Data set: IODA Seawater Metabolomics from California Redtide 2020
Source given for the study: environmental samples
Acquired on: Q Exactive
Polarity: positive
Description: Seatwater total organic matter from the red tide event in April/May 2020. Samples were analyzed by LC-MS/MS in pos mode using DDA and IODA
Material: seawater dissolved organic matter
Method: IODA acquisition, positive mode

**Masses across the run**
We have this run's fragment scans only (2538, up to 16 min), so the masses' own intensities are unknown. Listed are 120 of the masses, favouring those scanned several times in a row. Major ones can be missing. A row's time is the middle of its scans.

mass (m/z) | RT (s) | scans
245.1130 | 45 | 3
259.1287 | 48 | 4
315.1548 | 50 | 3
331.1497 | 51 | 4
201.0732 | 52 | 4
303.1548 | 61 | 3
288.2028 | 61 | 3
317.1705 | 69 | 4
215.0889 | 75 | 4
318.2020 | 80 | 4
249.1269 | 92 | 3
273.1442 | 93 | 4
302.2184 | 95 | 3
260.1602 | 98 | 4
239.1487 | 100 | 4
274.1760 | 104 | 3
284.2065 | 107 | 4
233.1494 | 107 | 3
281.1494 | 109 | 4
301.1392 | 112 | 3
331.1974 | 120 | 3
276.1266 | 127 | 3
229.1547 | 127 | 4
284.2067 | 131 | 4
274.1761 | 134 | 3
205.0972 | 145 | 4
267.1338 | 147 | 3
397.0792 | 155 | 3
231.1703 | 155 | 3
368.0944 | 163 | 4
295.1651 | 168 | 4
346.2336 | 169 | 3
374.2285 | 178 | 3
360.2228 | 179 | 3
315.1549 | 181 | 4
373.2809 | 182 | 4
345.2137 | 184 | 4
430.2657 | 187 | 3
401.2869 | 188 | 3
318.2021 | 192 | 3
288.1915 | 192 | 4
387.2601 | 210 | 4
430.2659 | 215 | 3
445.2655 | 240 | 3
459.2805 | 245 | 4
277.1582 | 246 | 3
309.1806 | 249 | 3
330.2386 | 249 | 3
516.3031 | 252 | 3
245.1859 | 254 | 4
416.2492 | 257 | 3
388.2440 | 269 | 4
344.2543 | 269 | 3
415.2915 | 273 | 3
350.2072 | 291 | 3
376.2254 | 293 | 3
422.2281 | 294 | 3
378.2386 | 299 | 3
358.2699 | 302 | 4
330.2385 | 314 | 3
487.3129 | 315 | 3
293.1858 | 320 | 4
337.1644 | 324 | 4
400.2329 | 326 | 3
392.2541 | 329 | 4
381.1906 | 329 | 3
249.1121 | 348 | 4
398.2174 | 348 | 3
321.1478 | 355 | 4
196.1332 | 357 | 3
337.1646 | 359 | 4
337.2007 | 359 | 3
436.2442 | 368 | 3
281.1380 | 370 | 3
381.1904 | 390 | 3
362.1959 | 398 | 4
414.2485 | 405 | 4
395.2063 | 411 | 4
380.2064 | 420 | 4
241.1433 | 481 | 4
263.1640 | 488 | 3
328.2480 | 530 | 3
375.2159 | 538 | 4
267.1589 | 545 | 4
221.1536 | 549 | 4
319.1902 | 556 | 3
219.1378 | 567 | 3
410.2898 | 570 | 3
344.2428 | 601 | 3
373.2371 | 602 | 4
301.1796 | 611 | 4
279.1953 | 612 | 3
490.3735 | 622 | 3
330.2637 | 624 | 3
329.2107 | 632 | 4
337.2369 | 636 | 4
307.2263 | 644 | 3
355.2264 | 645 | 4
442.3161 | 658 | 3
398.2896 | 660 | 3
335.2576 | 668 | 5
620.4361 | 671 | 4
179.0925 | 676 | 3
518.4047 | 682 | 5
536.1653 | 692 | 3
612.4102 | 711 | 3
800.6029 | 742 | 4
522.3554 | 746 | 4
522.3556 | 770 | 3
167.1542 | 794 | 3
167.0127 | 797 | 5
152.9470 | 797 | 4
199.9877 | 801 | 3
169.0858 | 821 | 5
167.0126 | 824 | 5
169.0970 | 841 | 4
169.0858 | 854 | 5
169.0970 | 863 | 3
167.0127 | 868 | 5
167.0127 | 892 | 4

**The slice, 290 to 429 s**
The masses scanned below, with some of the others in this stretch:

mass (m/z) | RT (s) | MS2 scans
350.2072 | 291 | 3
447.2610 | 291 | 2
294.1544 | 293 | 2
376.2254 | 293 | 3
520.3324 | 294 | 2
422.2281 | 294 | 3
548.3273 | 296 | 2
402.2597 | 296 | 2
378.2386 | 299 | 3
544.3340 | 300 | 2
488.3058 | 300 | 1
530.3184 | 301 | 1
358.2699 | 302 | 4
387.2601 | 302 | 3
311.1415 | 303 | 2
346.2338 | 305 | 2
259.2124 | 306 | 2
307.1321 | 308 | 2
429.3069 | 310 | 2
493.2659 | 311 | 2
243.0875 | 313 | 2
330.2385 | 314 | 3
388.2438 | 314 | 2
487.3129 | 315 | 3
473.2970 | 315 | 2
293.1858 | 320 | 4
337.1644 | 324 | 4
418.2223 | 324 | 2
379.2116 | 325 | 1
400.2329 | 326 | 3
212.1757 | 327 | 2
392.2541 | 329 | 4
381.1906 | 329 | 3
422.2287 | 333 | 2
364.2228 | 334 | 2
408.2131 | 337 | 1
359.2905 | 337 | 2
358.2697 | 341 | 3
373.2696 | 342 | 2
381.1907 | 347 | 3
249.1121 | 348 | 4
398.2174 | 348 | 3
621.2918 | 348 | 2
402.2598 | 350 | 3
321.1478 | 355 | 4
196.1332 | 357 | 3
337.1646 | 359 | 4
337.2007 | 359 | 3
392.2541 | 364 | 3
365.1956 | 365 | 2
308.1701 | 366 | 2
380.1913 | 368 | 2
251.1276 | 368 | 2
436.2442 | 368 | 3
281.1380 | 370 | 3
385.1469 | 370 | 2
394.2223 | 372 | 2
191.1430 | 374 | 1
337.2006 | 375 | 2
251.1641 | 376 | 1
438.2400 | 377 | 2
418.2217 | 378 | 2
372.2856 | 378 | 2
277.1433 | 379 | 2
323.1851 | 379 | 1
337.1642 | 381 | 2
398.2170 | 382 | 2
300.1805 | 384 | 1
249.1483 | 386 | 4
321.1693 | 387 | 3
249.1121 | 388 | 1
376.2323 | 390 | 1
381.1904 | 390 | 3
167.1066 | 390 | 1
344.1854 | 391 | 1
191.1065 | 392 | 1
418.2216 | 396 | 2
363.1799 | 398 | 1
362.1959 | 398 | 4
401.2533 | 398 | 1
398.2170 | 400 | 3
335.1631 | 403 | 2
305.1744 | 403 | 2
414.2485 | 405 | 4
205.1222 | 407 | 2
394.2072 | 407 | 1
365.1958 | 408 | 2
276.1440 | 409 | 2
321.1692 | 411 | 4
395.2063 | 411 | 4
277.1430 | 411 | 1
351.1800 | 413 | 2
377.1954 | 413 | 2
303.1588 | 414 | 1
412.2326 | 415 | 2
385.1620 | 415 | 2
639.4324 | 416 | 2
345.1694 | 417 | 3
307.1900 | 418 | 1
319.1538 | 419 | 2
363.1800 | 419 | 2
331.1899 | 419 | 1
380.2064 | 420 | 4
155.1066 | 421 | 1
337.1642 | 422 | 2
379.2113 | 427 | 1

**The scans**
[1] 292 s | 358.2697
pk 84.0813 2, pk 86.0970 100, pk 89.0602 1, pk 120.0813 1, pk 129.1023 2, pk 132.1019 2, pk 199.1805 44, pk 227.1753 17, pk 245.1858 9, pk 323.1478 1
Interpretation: Likely formula C18H35N3O4 ([M+H]+, ion C18H36N3O4+). Estimated probability 0.99.
Candidates for C18H35N3O4 [M+H]+, with the chance of each: Leu-leu-leu, CC(C)CC(N)C(=O)NC(CC(C)C)C(=O)NC(CC(C)C)C(=O)O: 0.15; Ile-Ile-Ile, CCC(C)C(N)C(=O)NC(C(=O)NC(C(=O)O)C(C)CC)C(C)CC: 0.04; other: 0.81
Assigned peaks: m/z 86.0970 C5H12N+; m/z 199.1805 C11H23N2O+ (loss of C7H13NO3); m/z 227.1753 C12H23N2O2+ (loss of C6H13NO2); m/z 245.1858 C12H25N2O3+ (loss of C6H11NO)

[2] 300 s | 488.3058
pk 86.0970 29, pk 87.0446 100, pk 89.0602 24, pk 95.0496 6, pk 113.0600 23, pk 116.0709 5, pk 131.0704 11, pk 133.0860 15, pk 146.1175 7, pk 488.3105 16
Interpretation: Ion formula probably C21H46NO11+. The call may need more than this one scan. Estimated probability 0.58.
Assigned peaks: m/z 87.0446 C4H7O2+; m/z 89.0602 C4H9O2+; m/z 95.0496 C6H7O+; m/z 113.0600 C6H9O2+; m/z 131.0704 C6H11O3+; m/z 488.3105 C21H46NO11+ (precursor)

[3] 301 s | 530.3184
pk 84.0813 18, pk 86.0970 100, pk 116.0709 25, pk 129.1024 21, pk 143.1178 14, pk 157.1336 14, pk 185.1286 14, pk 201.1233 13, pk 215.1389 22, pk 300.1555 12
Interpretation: Likely formula C24H43N5O8 ([M+H]+, ion C24H44N5O8+). This scan alone may not settle the call. Estimated probability 0.77.
Assigned peaks: m/z 84.0813 C5H10N+; m/z 86.0970 C5H12N+; m/z 116.0709 C5H10NO2+; m/z 129.1024 C6H13N2O+; m/z 143.1178 C7H15N2O+; m/z 157.1336 C8H17N2O+; m/z 185.1286 C9H17N2O2+; m/z 201.1233 C9H17N2O3+; m/z 215.1389 C10H19N2O3+; m/z 300.1555 C13H22N3O5+

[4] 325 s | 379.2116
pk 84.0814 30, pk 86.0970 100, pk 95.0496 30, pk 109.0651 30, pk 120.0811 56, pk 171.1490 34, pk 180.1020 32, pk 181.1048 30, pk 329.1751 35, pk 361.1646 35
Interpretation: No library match. No formula scored well. Fragments with one fitting formula: 171.1490 C9H19N2O+, 120.0811 C8H10N+, 109.0651 C7H9O+, 95.0496 C6H7O+, 86.0970 C5H12N+.

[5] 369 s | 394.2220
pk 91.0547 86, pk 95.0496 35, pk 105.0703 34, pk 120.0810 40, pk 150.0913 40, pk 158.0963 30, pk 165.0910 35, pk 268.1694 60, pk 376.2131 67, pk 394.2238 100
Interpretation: Likely formula C21H31NO6 ([M+H]+, ion C21H32NO6+). Estimated probability 0.91.
Assigned peaks: m/z 91.0547 C7H7+; m/z 95.0496 C6H7O+; m/z 105.0703 C8H9+; m/z 120.0810 C8H10N+; m/z 150.0913 C9H12NO+; m/z 158.0963 C11H12N+; m/z 165.0910 C10H13O2+; m/z 268.1694 C18H22NO+; m/z 376.2131 C21H30NO5+ (loss of H2O); m/z 394.2238 C21H32NO6+ (precursor)

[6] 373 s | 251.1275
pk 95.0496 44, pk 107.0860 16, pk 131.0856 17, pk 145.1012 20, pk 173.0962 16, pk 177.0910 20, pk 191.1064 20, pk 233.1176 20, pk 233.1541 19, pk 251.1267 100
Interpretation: Likely formula C14H18O4 ([M+H]+, ion C14H19O4+). Estimated probability 0.74.
Assigned peaks: m/z 95.0496 C6H7O+ (loss of C8H12O3); m/z 107.0860 C8H11+ (loss of C6H8O4); m/z 173.0962 C12H13O+ (loss of C2H6O3); m/z 177.0910 C11H13O2+ (loss of C3H6O2); m/z 191.1064 C12H15O2+ (loss of C2H4O2); m/z 233.1176 C14H17O3+ (loss of H2O); m/z 251.1267 C14H19O4+ (precursor)

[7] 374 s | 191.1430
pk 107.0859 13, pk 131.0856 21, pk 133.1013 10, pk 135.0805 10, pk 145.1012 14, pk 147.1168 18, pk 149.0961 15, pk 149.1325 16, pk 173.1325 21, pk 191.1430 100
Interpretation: The ion is C13H19O+. Estimated probability 1.00.
Assigned peaks: m/z 107.0859 C8H11+ (loss of C5H8O); m/z 147.1168 C11H15+ (loss of C2H4O); m/z 149.0961 C10H13O+ (loss of C3H6); m/z 149.1325 C11H17+ (loss of C2H2O); m/z 173.1325 C13H17+ (loss of H2O); m/z 191.1430 C13H19O+ (precursor)

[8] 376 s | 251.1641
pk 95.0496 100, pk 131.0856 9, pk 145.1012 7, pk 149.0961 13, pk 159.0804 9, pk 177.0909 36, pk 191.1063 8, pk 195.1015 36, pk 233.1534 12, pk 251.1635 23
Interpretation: Likely formula C15H22O3 ([M+H]+, ion C15H23O3+). Estimated probability 0.77.
Assigned peaks: m/z 95.0496 C6H7O+ (loss of C9H16O2); m/z 149.0961 C10H13O+ (loss of C5H10O2); m/z 177.0909 C11H13O2+ (loss of C4H10O); m/z 191.1063 C12H15O2+ (loss of C3H8O); m/z 195.1015 C11H15O3+ (loss of C4H8); m/z 233.1534 C15H21O2+ (loss of H2O); m/z 251.1635 C15H23O3+ (precursor)

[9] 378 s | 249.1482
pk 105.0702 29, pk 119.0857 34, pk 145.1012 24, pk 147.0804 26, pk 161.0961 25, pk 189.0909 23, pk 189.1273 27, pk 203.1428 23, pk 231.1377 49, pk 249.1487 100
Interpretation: Likely formula C15H20O3 ([M+H]+, ion C15H21O3+). Estimated probability 0.78.
Assigned peaks: m/z 105.0702 C8H9+ (loss of C7H12O3); m/z 119.0857 C9H11+ (loss of C6H10O3); m/z 161.0961 C11H13O+ (loss of C4H8O2); m/z 189.0909 C12H13O2+ (loss of C3H8O); m/z 189.1273 C13H17O+ (loss of C2H4O2); m/z 203.1428 C14H19O+ (loss of CH2O2); m/z 231.1377 C15H19O2+ (loss of H2O); m/z 249.1487 C15H21O3+ (precursor)

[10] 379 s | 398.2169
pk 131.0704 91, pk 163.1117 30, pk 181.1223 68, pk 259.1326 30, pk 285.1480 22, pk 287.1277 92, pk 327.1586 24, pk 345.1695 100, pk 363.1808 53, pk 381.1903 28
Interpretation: Likely formula C20H28O7 ([M+NH4]+, ion C20H32NO7+). Estimated probability 0.97.
Assigned peaks: m/z 131.0704 C6H11O3+; m/z 163.1117 C11H15O+; m/z 181.1223 C11H17O2+; m/z 285.1480 C18H21O3+; m/z 287.1277 C17H19O4+; m/z 327.1586 C20H23O4+; m/z 345.1695 C20H25O5+ (loss of 2 H2O + NH3); m/z 363.1808 C20H27O6+ (loss of H2O + NH3); m/z 381.1903 C20H29O7+ (loss of NH3)

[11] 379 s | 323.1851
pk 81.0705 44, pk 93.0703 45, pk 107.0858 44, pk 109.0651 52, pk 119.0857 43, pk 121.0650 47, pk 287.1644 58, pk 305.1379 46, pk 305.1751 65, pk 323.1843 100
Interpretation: Likely formula C18H26O5 ([M+H]+, ion C18H27O5+). Estimated probability 0.72.
Candidates for C18H26O5 [M+H]+, with the chance of each: C=CCCC1C(=O)OC2OC3(C)CCC4C(C)CCC1C24OO3: 0.12; other: 0.88
Assigned peaks: m/z 81.0705 C6H9+; m/z 93.0703 C7H9+; m/z 107.0858 C8H11+; m/z 109.0651 C7H9O+; m/z 119.0857 C9H11+; m/z 121.0650 C8H9O+; m/z 287.1644 C18H23O3+ (loss of 2 H2O); m/z 305.1751 C18H25O4+ (loss of H2O); m/z 323.1843 C18H27O5+ (precursor)

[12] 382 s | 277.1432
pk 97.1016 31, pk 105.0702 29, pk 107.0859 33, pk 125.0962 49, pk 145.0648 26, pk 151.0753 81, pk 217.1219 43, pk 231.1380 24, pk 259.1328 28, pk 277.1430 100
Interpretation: The ion is C16H21O4+. Estimated probability 0.99.
Assigned peaks: m/z 97.1016 C7H13+ (loss of C9H8O4); m/z 105.0702 C8H9+ (loss of C8H12O4); m/z 107.0859 C8H11+ (loss of C8H10O4); m/z 125.0962 C8H13O+ (loss of C8H8O3); m/z 145.0648 C10H9O+ (loss of C6H12O3); m/z 151.0753 C9H11O2+ (loss of C7H10O2); m/z 217.1219 C14H17O2+ (loss of C2H4O2); m/z 231.1380 C15H19O2+ (loss of CH2O2); m/z 259.1328 C16H19O3+ (loss of H2O); m/z 277.1430 C16H21O4+ (precursor)

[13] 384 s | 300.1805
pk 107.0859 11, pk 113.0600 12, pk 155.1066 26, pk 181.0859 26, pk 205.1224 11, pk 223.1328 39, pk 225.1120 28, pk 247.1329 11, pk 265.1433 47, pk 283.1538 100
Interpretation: Likely formula C15H22O5 ([M+NH4]+, ion C15H26NO5+). Estimated probability 0.99.
Assigned peaks: m/z 107.0859 C8H11+ (loss of C7H15NO5); m/z 113.0600 C6H9O2+ (loss of C9H17NO3); m/z 155.1066 C9H15O2+ (loss of C6H11NO3); m/z 181.0859 C10H13O3+ (loss of C5H13NO2); m/z 205.1224 C13H17O2+; m/z 223.1328 C13H19O3+ (loss of C2H7NO2); m/z 225.1120 C12H17O4+ (loss of C3H9NO); m/z 247.1329 C15H19O3+ (loss of 2 H2O + NH3); m/z 265.1433 C15H21O4+ (loss of H2O + NH3); m/z 283.1538 C15H23O5+ (loss of NH3)

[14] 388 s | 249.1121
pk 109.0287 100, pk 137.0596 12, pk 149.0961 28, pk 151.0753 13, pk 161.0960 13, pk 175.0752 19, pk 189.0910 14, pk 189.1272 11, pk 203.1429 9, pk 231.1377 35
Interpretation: The ion is C14H17O4+. Estimated probability 0.99.
Assigned peaks: m/z 109.0287 C6H5O2+ (loss of C8H12O2); m/z 137.0596 C8H9O2+ (loss of C6H8O2); m/z 149.0961 C10H13O+ (loss of C4H4O3); m/z 151.0753 C9H11O2+ (loss of C5H6O2); m/z 161.0960 C11H13O+ (loss of C3H4O3); m/z 175.0752 C11H11O2+ (loss of C3H6O2); m/z 189.0910 C12H13O2+ (loss of C2H4O2)

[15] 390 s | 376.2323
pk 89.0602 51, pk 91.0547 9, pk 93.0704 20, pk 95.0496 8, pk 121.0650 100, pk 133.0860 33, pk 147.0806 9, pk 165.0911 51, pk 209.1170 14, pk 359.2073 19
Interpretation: Likely OCCOCCOCCOCCOCCOCCOc1ccccc1 (C18H30O7, [M+NH4]+). Estimated probability 0.76. Class: Phenol ethers.
Candidates for C18H30O7 [M+NH4]+, with the chance of each: OCCOCCOCCOCCOCCOCCOc1ccccc1: 0.76; other: 0.24
Assigned peaks: m/z 89.0602 C4H9O2+; m/z 91.0547 C7H7+; m/z 93.0704 C7H9+; m/z 95.0496 C6H7O+; m/z 121.0650 C8H9O+; m/z 165.0911 C10H13O2+; m/z 359.2073 C18H31O7+ (loss of NH3)

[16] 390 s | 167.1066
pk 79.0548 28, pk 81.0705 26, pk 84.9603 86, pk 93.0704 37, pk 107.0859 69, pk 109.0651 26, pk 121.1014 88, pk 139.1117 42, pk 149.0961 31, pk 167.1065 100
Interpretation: The ion is C10H15O2+. Estimated probability 1.00.
Assigned peaks: m/z 79.0548 C6H7+ (loss of C4H8O2); m/z 81.0705 C6H9+ (loss of C4H6O2); m/z 93.0704 C7H9+ (loss of C3H6O2); m/z 107.0859 C8H11+ (loss of C2H4O2); m/z 109.0651 C7H9O+ (loss of C3H6O); m/z 139.1117 C9H15O+ (loss of CO); m/z 149.0961 C10H13O+ (loss of H2O); m/z 167.1065 C10H15O2+ (precursor)

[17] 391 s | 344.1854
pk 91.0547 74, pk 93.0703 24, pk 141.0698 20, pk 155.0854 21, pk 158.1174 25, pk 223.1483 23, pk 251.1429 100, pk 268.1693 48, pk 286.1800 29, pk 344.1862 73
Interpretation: The ion is C20H26NO4+. Estimated probability 0.99.
Assigned peaks: m/z 91.0547 C7H7+; m/z 93.0703 C7H9+; m/z 141.0698 C11H9+; m/z 155.0854 C12H11+ (loss of C8H15NO4); m/z 158.1174 C8H16NO2+ (loss of C12H10O2); m/z 223.1483 C17H19+ (loss of C3H7NO4); m/z 251.1429 C18H19O+ (loss of C2H7NO3); m/z 268.1693 C18H22NO+ (loss of C2H4O3); m/z 286.1800 C18H24NO2+ (loss of C2H2O2); m/z 344.1862 C20H26NO4+ (precursor)

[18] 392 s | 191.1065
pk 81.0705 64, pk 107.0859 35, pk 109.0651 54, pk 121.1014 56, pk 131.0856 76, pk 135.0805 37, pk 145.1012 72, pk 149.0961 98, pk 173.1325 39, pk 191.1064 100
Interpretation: The ion is C12H15O2+. Estimated probability 1.00.
Assigned peaks: m/z 81.0705 C6H9+ (loss of C6H6O2); m/z 107.0859 C8H11+ (loss of C4H4O2); m/z 109.0651 C7H9O+ (loss of C5H6O); m/z 149.0961 C10H13O+ (loss of C2H2O); m/z 191.1064 C12H15O2+ (precursor)

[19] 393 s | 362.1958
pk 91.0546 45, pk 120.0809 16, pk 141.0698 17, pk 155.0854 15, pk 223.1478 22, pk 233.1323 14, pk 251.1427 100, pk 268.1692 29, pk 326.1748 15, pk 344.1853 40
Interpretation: The ion is C20H28NO5+. Estimated probability 1.00.
Assigned peaks: m/z 91.0546 C7H7+; m/z 120.0809 C8H10N+; m/z 141.0698 C11H9+; m/z 155.0854 C12H11+; m/z 223.1478 C17H19+ (loss of C3H9NO5); m/z 233.1323 C18H17+; m/z 251.1427 C18H19O+; m/z 268.1692 C18H22NO+ (loss of C2H6O4); m/z 326.1748 C20H24NO3+ (loss of 2 H2O); m/z 344.1853 C20H26NO4+ (loss of H2O)

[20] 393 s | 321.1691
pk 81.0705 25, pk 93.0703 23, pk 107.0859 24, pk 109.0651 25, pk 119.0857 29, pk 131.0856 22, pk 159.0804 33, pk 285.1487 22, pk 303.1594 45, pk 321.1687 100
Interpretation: The ion is C18H25O5+. Estimated probability 0.99.
Assigned peaks: m/z 81.0705 C6H9+; m/z 93.0703 C7H9+; m/z 107.0859 C8H11+; m/z 109.0651 C7H9O+; m/z 119.0857 C9H11+; m/z 159.0804 C11H11O+ (loss of C7H14O4); m/z 285.1487 C18H21O3+ (loss of 2 H2O); m/z 303.1594 C18H23O4+ (loss of H2O); m/z 321.1687 C18H25O5+ (precursor)

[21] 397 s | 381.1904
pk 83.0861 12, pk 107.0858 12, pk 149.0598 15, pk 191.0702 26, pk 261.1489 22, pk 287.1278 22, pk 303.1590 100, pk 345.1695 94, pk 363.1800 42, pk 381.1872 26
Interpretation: Likely formula C20H28O7 ([M+H]+, ion C20H29O7+). Estimated probability 0.94.
Assigned peaks: m/z 83.0861 C6H11+; m/z 107.0858 C8H11+; m/z 149.0598 C9H9O2+; m/z 191.0702 C11H11O3+ (loss of C9H18O4); m/z 261.1489 C16H21O3+ (loss of C4H8O4); m/z 287.1278 C17H19O4+; m/z 303.1590 C18H23O4+ (loss of C2H6O3); m/z 345.1695 C20H25O5+ (loss of 2 H2O); m/z 363.1800 C20H27O6+ (loss of H2O); m/z 381.1872 C20H29O7+ (precursor)

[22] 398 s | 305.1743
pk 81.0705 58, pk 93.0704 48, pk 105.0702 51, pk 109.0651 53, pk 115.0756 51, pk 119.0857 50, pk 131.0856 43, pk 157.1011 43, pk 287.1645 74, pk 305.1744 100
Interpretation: The ion is C18H25O4+. Estimated probability 1.00.
Assigned peaks: m/z 81.0705 C6H9+; m/z 93.0704 C7H9+; m/z 105.0702 C8H9+; m/z 109.0651 C7H9O+ (loss of C11H16O3); m/z 115.0756 C6H11O2+ (loss of C12H14O2); m/z 119.0857 C9H11+ (loss of C9H14O4); m/z 157.1011 C12H13+ (loss of C6H12O4); m/z 287.1645 C18H23O3+ (loss of H2O); m/z 305.1744 C18H25O4+ (precursor)

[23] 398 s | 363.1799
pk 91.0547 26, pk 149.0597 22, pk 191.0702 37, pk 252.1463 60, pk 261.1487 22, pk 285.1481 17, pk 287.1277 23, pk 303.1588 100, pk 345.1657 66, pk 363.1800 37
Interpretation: The ion is C20H27O6+. Estimated probability 1.00.
Assigned peaks: m/z 91.0547 C7H7+; m/z 149.0597 C9H9O2+; m/z 191.0702 C11H11O3+ (loss of C9H16O3); m/z 261.1487 C16H21O3+ (loss of C4H6O3); m/z 285.1481 C18H21O3+ (loss of C2H6O3); m/z 287.1277 C17H19O4+ (loss of C3H8O2); m/z 303.1588 C18H23O4+ (loss of C2H4O2); m/z 363.1800 C20H27O6+ (precursor)

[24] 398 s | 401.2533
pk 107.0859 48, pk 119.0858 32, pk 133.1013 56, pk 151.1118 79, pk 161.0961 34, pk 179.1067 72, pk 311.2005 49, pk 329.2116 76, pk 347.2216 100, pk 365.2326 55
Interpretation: Likely formula C21H36O7 ([M+H]+, ion C21H37O7+). Estimated probability 0.97.
Assigned peaks: m/z 107.0859 C8H11+; m/z 119.0858 C9H11+; m/z 151.1118 C10H15O+; m/z 161.0961 C11H13O+; m/z 179.1067 C11H15O2+; m/z 311.2005 C21H27O2+; m/z 329.2116 C21H29O3+; m/z 347.2216 C21H31O4+ (loss of 3 H2O); m/z 365.2326 C21H33O5+ (loss of 2 H2O)

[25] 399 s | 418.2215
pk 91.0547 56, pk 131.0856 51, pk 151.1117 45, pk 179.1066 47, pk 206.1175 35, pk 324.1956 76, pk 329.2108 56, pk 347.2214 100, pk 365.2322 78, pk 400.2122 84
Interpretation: The ion is C23H32NO6+. Estimated probability 0.98.
Assigned peaks: m/z 91.0547 C7H7+; m/z 151.1117 C10H15O+; m/z 179.1066 C11H15O2+; m/z 206.1175 C12H16NO2+; m/z 324.1956 C21H26NO2+ (loss of C2H6O4); m/z 329.2108 C21H29O3+ (loss of C2H3NO3); m/z 347.2214 C21H31O4+ (loss of C2HNO2); m/z 400.2122 C23H30NO5+ (loss of H2O)

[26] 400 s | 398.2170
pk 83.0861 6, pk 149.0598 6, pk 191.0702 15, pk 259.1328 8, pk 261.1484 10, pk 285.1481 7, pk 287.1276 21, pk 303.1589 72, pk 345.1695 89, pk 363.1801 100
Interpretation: Likely formula C20H28O7 ([M+NH4]+, ion C20H32NO7+). Estimated probability 0.98.
Assigned peaks: m/z 83.0861 C6H11+; m/z 149.0598 C9H9O2+; m/z 191.0702 C11H11O3+; m/z 261.1484 C16H21O3+ (loss of C4H11NO4); m/z 285.1481 C18H21O3+; m/z 287.1276 C17H19O4+; m/z 303.1589 C18H23O4+; m/z 345.1695 C20H25O5+ (loss of 2 H2O + NH3); m/z 363.1801 C20H27O6+ (loss of H2O + NH3)

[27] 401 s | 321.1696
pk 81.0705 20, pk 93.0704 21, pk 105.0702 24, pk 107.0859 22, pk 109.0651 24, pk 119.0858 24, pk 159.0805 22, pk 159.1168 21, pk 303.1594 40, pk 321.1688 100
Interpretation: The ion is C18H25O5+. Estimated probability 0.99.
Assigned peaks: m/z 81.0705 C6H9+; m/z 93.0704 C7H9+; m/z 105.0702 C8H9+; m/z 107.0859 C8H11+; m/z 109.0651 C7H9O+; m/z 119.0858 C9H11+; m/z 159.0805 C11H11O+ (loss of C7H14O4); m/z 159.1168 C12H15+ (loss of C6H10O5); m/z 303.1594 C18H23O4+ (loss of H2O); m/z 321.1688 C18H25O5+ (precursor)

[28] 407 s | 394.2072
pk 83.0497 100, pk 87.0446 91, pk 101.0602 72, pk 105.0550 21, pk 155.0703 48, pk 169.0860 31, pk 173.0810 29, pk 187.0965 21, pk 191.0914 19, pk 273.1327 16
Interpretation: Likely formula C17H28O9 ([M+NH4]+, ion C17H32NO9+). Estimated probability 0.99. Class: Carboxylic acids and derivatives.
Candidates for C17H28O9 [M+NH4]+, with the chance of each: CCC(O)CC(=O)OC(C)CC(=O)OC(C)CC(=O)OC(C)CC(=O)O (in silico): 0.09; COC(=O)CC(C)OC(=O)CC(C)OC(=O)CC(C)OC(=O)CC(C)O (in silico): 0.03; other: 0.88
Assigned peaks: m/z 83.0497 C5H7O+; m/z 87.0446 C4H7O2+; m/z 101.0602 C5H9O2+; m/z 105.0550 C4H9O3+; m/z 155.0703 C8H11O3+; m/z 169.0860 C9H13O3+; m/z 173.0810 C8H13O4+; m/z 187.0965 C9H15O4+; m/z 191.0914 C8H15O5+; m/z 273.1327 C13H21O6+ (loss of C4H11NO3)

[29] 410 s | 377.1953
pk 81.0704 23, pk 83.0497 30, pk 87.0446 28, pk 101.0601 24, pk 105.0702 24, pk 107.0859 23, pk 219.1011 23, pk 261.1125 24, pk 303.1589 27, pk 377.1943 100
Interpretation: The ion is C21H29O6+. Estimated probability 0.99.
Assigned peaks: m/z 81.0704 C6H9+; m/z 83.0497 C5H7O+; m/z 87.0446 C4H7O2+; m/z 101.0601 C5H9O2+; m/z 105.0702 C8H9+; m/z 107.0859 C8H11+; m/z 219.1011 C13H15O3+ (loss of C8H14O3); m/z 261.1125 C15H17O4+ (loss of C6H12O2); m/z 303.1589 C18H23O4+ (loss of C3H6O2); m/z 377.1943 C21H29O6+ (precursor)

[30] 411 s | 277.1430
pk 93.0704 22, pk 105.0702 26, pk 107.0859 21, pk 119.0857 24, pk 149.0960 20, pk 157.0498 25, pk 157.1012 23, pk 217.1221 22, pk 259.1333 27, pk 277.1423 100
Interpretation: The ion is C16H21O4+. Estimated probability 0.99.
Assigned peaks: m/z 93.0704 C7H9+ (loss of C9H12O4); m/z 105.0702 C8H9+ (loss of C8H12O4); m/z 107.0859 C8H11+ (loss of C8H10O4); m/z 119.0857 C9H11+ (loss of C7H10O4); m/z 149.0960 C10H13O+ (loss of C6H8O3); m/z 157.0498 C7H9O4+ (loss of C9H12); m/z 157.1012 C12H13+ (loss of C4H8O4); m/z 217.1221 C14H17O2+ (loss of C2H4O2); m/z 259.1333 C16H19O3+ (loss of H2O); m/z 277.1423 C16H21O4+ (precursor)

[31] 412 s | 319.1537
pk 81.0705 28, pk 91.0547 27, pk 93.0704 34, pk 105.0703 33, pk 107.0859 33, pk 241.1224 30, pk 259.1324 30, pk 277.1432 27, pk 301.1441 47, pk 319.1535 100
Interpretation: The ion is C18H23O5+. Estimated probability 0.99.
Assigned peaks: m/z 81.0705 C6H9+; m/z 91.0547 C7H7+; m/z 93.0704 C7H9+; m/z 105.0703 C8H9+; m/z 107.0859 C8H11+; m/z 241.1224 C16H17O2+ (loss of C2H6O3); m/z 259.1324 C16H19O3+ (loss of C2H4O2); m/z 277.1432 C16H21O4+ (loss of C2H2O); m/z 301.1441 C18H21O4+ (loss of H2O); m/z 319.1535 C18H23O5+ (precursor)

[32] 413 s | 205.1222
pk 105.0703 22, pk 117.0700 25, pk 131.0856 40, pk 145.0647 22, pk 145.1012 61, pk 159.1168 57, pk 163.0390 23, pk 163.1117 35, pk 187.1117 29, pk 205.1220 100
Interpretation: The ion is C13H17O2+. Estimated probability 1.00.
Assigned peaks: m/z 105.0703 C8H9+ (loss of C5H8O2); m/z 117.0700 C9H9+ (loss of C4H8O2); m/z 145.0647 C10H9O+ (loss of C3H8O); m/z 159.1168 C12H15+ (loss of CH2O2); m/z 163.1117 C11H15O+ (loss of C2H2O); m/z 187.1117 C13H15O+ (loss of H2O); m/z 205.1220 C13H17O2+ (precursor)

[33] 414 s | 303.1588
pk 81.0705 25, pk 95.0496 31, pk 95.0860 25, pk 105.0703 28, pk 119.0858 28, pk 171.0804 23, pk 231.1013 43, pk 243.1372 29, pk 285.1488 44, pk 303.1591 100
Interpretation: The ion is C18H23O4+. Estimated probability 1.00.
Assigned peaks: m/z 81.0705 C6H9+; m/z 95.0496 C6H7O+; m/z 95.0860 C7H11+; m/z 105.0703 C8H9+ (loss of C10H14O4); m/z 119.0858 C9H11+ (loss of C9H12O4); m/z 171.0804 C12H11O+ (loss of C6H12O3); m/z 231.1013 C14H15O3+ (loss of C4H8O); m/z 243.1372 C16H19O2+ (loss of C2H4O2); m/z 285.1488 C18H21O3+ (loss of H2O); m/z 303.1591 C18H23O4+ (precursor)

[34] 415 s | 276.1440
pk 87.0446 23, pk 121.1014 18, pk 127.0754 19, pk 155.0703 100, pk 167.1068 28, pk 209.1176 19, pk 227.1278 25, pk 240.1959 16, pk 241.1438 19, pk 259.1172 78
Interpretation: The ion is C12H22NO6+. Estimated probability 0.98.
Assigned peaks: m/z 87.0446 C4H7O2+ (loss of C8H15NO4); m/z 127.0754 C7H11O2+ (loss of C5H11NO4); m/z 155.0703 C8H11O3+ (loss of C4H11NO3); m/z 167.1068 C10H15O2+ (loss of C2H7NO4); m/z 259.1172 C12H19O6+ (loss of NH3)

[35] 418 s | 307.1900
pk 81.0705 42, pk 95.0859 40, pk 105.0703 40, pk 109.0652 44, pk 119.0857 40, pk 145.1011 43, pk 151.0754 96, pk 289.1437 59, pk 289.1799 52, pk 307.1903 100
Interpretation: The ion is C18H27O4+. Estimated probability 1.00.
Assigned peaks: m/z 81.0705 C6H9+; m/z 95.0859 C7H11+; m/z 105.0703 C8H9+; m/z 109.0652 C7H9O+ (loss of C11H18O3); m/z 119.0857 C9H11+ (loss of C9H16O4); m/z 151.0754 C9H11O2+ (loss of C9H16O2); m/z 289.1799 C18H25O3+ (loss of H2O); m/z 307.1903 C18H27O4+ (precursor)

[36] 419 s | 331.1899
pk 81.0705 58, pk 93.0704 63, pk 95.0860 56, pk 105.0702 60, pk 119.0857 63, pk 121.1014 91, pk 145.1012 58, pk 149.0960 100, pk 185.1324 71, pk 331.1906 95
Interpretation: The ion is C20H27O4+. Estimated probability 1.00.
Assigned peaks: m/z 81.0705 C6H9+; m/z 93.0704 C7H9+; m/z 95.0860 C7H11+; m/z 105.0702 C8H9+; m/z 119.0857 C9H11+; m/z 149.0960 C10H13O+ (loss of C10H14O3); m/z 185.1324 C14H17+ (loss of C6H10O4); m/z 331.1906 C20H27O4+ (precursor)

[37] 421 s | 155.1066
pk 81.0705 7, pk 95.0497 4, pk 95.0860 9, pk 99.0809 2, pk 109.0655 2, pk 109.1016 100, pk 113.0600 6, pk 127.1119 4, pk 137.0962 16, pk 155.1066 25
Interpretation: Likely formula C9H14O2 ([M+H]+, ion C9H15O2+). Estimated probability 0.97.
Candidates for C9H14O2 [M+H]+, with the chance of each: 2-nonen-4-olide, CCCCCC1C=CC(=O)O1: 0.43; 2-butan-2-yl-2,3-dihydropyran-6-one, CCC(C)C1CC=CC(=O)O1: 0.05; 2-butyl-3-methyl-2H-furan-5-one, CCCCC1OC(=O)C=C1C: 0.03; other: 0.49
Assigned peaks: m/z 81.0705 C6H9+ (loss of C3H6O2); m/z 95.0860 C7H11+ (loss of C2H4O2); m/z 109.1016 C8H13+ (loss of CH2O2); m/z 113.0600 C6H9O2+ (loss of C3H6); m/z 127.1119 C8H15O+ (loss of CO); m/z 137.0962 C9H13O+ (loss of H2O); m/z 155.1066 C9H15O2+ (precursor)

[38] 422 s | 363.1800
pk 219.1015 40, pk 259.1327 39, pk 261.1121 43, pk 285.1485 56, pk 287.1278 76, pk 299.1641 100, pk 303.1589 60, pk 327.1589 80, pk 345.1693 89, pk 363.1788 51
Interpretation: The ion is C20H27O6+. Estimated probability 1.00.
Assigned peaks: m/z 219.1015 C13H15O3+ (loss of C7H12O3); m/z 259.1327 C16H19O3+ (loss of C4H8O3); m/z 261.1121 C15H17O4+ (loss of C5H10O2); m/z 285.1485 C18H21O3+ (loss of C2H6O3); m/z 287.1278 C17H19O4+ (loss of C3H8O2); m/z 299.1641 C19H23O3+ (loss of CH2O2 + H2O); m/z 303.1589 C18H23O4+ (loss of C2H4O2); m/z 327.1589 C20H23O4+ (loss of 2 H2O); m/z 345.1693 C20H25O5+ (loss of H2O); m/z 363.1788 C20H27O6+ (precursor)

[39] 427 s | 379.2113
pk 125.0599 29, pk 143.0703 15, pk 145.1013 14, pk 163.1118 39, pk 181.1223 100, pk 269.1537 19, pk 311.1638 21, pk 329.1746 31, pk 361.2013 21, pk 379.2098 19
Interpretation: The ion is C21H31O6+. Estimated probability 1.00.
Assigned peaks: m/z 125.0599 C7H9O2+; m/z 143.0703 C7H11O3+; m/z 163.1118 C11H15O+; m/z 181.1223 C11H17O2+ (loss of C10H14O4); m/z 269.1537 C18H21O2+; m/z 311.1638 C20H23O3+; m/z 329.1746 C20H25O4+; m/z 361.2013 C21H29O5+ (loss of H2O); m/z 379.2098 C21H31O6+ (precursor)

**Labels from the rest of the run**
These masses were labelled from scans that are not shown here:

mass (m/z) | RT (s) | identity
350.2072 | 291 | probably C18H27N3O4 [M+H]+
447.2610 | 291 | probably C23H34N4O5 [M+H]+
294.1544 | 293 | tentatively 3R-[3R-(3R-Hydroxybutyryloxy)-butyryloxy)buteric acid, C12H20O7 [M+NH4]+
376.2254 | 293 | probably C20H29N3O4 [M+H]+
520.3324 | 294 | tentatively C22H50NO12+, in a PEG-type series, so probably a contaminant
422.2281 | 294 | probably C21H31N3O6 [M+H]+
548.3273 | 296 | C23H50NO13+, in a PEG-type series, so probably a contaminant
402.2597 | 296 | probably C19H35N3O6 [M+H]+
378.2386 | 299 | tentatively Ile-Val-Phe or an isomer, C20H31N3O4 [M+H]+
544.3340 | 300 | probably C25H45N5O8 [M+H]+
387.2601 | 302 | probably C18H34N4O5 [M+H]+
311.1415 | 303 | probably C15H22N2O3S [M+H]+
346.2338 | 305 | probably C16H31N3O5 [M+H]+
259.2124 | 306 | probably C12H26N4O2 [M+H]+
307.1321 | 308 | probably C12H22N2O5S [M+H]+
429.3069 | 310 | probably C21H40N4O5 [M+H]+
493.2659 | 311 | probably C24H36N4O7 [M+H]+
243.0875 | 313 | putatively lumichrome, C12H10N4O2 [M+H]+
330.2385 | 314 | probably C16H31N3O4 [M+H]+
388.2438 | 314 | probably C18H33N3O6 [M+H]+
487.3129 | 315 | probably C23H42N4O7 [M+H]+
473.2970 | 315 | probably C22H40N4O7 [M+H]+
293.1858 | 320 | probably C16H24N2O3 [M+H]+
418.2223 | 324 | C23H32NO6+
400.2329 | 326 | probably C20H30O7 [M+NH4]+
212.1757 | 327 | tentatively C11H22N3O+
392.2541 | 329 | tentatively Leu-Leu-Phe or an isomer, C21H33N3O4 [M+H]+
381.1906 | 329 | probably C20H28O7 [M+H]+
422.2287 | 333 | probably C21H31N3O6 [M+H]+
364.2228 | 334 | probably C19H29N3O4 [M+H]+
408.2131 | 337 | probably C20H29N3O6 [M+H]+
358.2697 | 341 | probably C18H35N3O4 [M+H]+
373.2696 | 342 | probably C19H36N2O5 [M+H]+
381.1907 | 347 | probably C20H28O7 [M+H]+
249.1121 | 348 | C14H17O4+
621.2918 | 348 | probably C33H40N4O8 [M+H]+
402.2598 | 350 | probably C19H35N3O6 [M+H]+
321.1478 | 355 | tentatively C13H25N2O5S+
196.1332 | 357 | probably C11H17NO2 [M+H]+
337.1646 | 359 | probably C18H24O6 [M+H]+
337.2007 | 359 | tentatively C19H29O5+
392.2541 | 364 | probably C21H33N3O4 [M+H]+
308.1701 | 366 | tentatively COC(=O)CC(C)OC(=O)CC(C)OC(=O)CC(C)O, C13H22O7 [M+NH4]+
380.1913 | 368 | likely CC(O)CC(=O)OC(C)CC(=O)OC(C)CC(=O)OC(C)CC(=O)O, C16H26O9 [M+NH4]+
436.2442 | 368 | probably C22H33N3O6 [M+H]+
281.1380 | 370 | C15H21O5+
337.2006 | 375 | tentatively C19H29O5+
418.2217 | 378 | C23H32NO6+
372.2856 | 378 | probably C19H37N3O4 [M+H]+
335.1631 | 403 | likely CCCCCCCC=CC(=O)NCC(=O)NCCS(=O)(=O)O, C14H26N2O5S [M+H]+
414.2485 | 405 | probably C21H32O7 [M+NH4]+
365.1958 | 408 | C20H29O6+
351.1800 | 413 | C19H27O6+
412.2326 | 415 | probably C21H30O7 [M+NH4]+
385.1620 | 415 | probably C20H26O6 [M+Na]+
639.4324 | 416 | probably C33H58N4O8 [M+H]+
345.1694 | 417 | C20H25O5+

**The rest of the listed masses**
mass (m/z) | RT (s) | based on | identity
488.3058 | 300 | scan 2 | tentatively C21H46NO11+, in a PEG-type series, so probably a contaminant
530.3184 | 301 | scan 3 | probably C24H43N5O8 [M+H]+
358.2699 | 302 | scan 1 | probably C18H35N3O4 [M+H]+
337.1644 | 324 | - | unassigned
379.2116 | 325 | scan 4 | unassigned
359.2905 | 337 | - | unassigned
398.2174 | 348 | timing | probably [M+NH4]+ of the molecule that gives 381.1907 (C20H28O7)
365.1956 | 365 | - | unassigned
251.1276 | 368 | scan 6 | probably C14H18O4 [M+H]+
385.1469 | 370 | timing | probably [M+Na]+ of the molecule that gives 380.1913 (C16H26O9)
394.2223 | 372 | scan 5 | probably C21H31NO6 [M+H]+
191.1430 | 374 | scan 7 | C13H19O+
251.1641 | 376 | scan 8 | probably C15H22O3 [M+H]+
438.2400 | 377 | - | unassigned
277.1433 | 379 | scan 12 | C16H21O4+
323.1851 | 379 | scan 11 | probably C18H26O5 [M+H]+
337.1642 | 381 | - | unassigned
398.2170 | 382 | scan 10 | probably C20H28O7 [M+NH4]+
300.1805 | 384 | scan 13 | probably C15H22O5 [M+NH4]+
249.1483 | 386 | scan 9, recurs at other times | probably C15H20O3 [M+H]+ (perhaps background, or a peak's tail)
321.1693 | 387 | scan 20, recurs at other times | C18H25O5+ (perhaps background, or a peak's tail)
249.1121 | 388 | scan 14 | C14H17O4+
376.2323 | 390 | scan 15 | likely OCCOCCOCCOCCOCCOCCOc1ccccc1, C18H30O7 [M+NH4]+, usually a lab contaminant
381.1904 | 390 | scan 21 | probably C20H28O7 [M+H]+
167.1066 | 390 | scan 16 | C10H15O2+
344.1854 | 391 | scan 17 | C20H26NO4+
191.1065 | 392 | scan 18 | C12H15O2+
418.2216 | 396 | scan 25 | C23H32NO6+
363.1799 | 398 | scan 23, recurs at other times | C20H27O6+ (perhaps background, or a peak's tail)
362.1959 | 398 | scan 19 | C20H28NO5+
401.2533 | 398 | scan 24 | probably C21H36O7 [M+H]+
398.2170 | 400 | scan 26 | probably C20H28O7 [M+NH4]+
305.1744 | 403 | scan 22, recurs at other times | C18H25O4+ (perhaps background, or a peak's tail)
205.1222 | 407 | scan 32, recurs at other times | C13H17O2+ (perhaps background, or a peak's tail)
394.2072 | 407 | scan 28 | probably C17H28O9 [M+NH4]+
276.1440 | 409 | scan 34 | C12H22NO6+
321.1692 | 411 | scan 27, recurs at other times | C18H25O5+ (perhaps background, or a peak's tail)
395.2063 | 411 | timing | probably [M+H]+ of the molecule that gives 412.2326 (C21H30O7)
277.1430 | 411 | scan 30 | C16H21O4+
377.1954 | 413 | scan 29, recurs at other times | C21H29O6+ (perhaps background, or a peak's tail)
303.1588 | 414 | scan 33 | C18H23O4+
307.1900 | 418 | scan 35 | C18H27O4+
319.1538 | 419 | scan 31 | C18H23O5+
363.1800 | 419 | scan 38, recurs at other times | C20H27O6+ (perhaps background, or a peak's tail)
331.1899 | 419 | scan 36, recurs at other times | C20H27O4+ (perhaps background, or a peak's tail)
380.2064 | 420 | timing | probably [M+NH4]+ of the molecule that gives 385.1620 (C20H26O6)
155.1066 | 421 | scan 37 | probably C9H14O2 [M+H]+
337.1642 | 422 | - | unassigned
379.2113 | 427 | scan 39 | C21H31O6+

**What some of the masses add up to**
- At 347 s, 2 masses probably come from one molecule, C20H28O7: 381.1907 [M+H]+ and 398.2174 [M+NH4]+.
- At 368 s, 2 masses probably come from one molecule, likely CC(O)CC(=O)OC(C)CC(=O)OC(C)CC(=O)OC(C)CC(=O)O (C16H26O9): 380.1913 [M+NH4]+ and 385.1469 [M+Na]+.
- At 415 s, 2 masses probably come from one molecule, C21H30O7: 412.2326 [M+NH4]+ and 395.2063 [M+H]+.
- At 415 s, 2 masses probably come from one molecule, C20H26O6: 385.1620 [M+Na]+ and 380.2064 [M+NH4]+.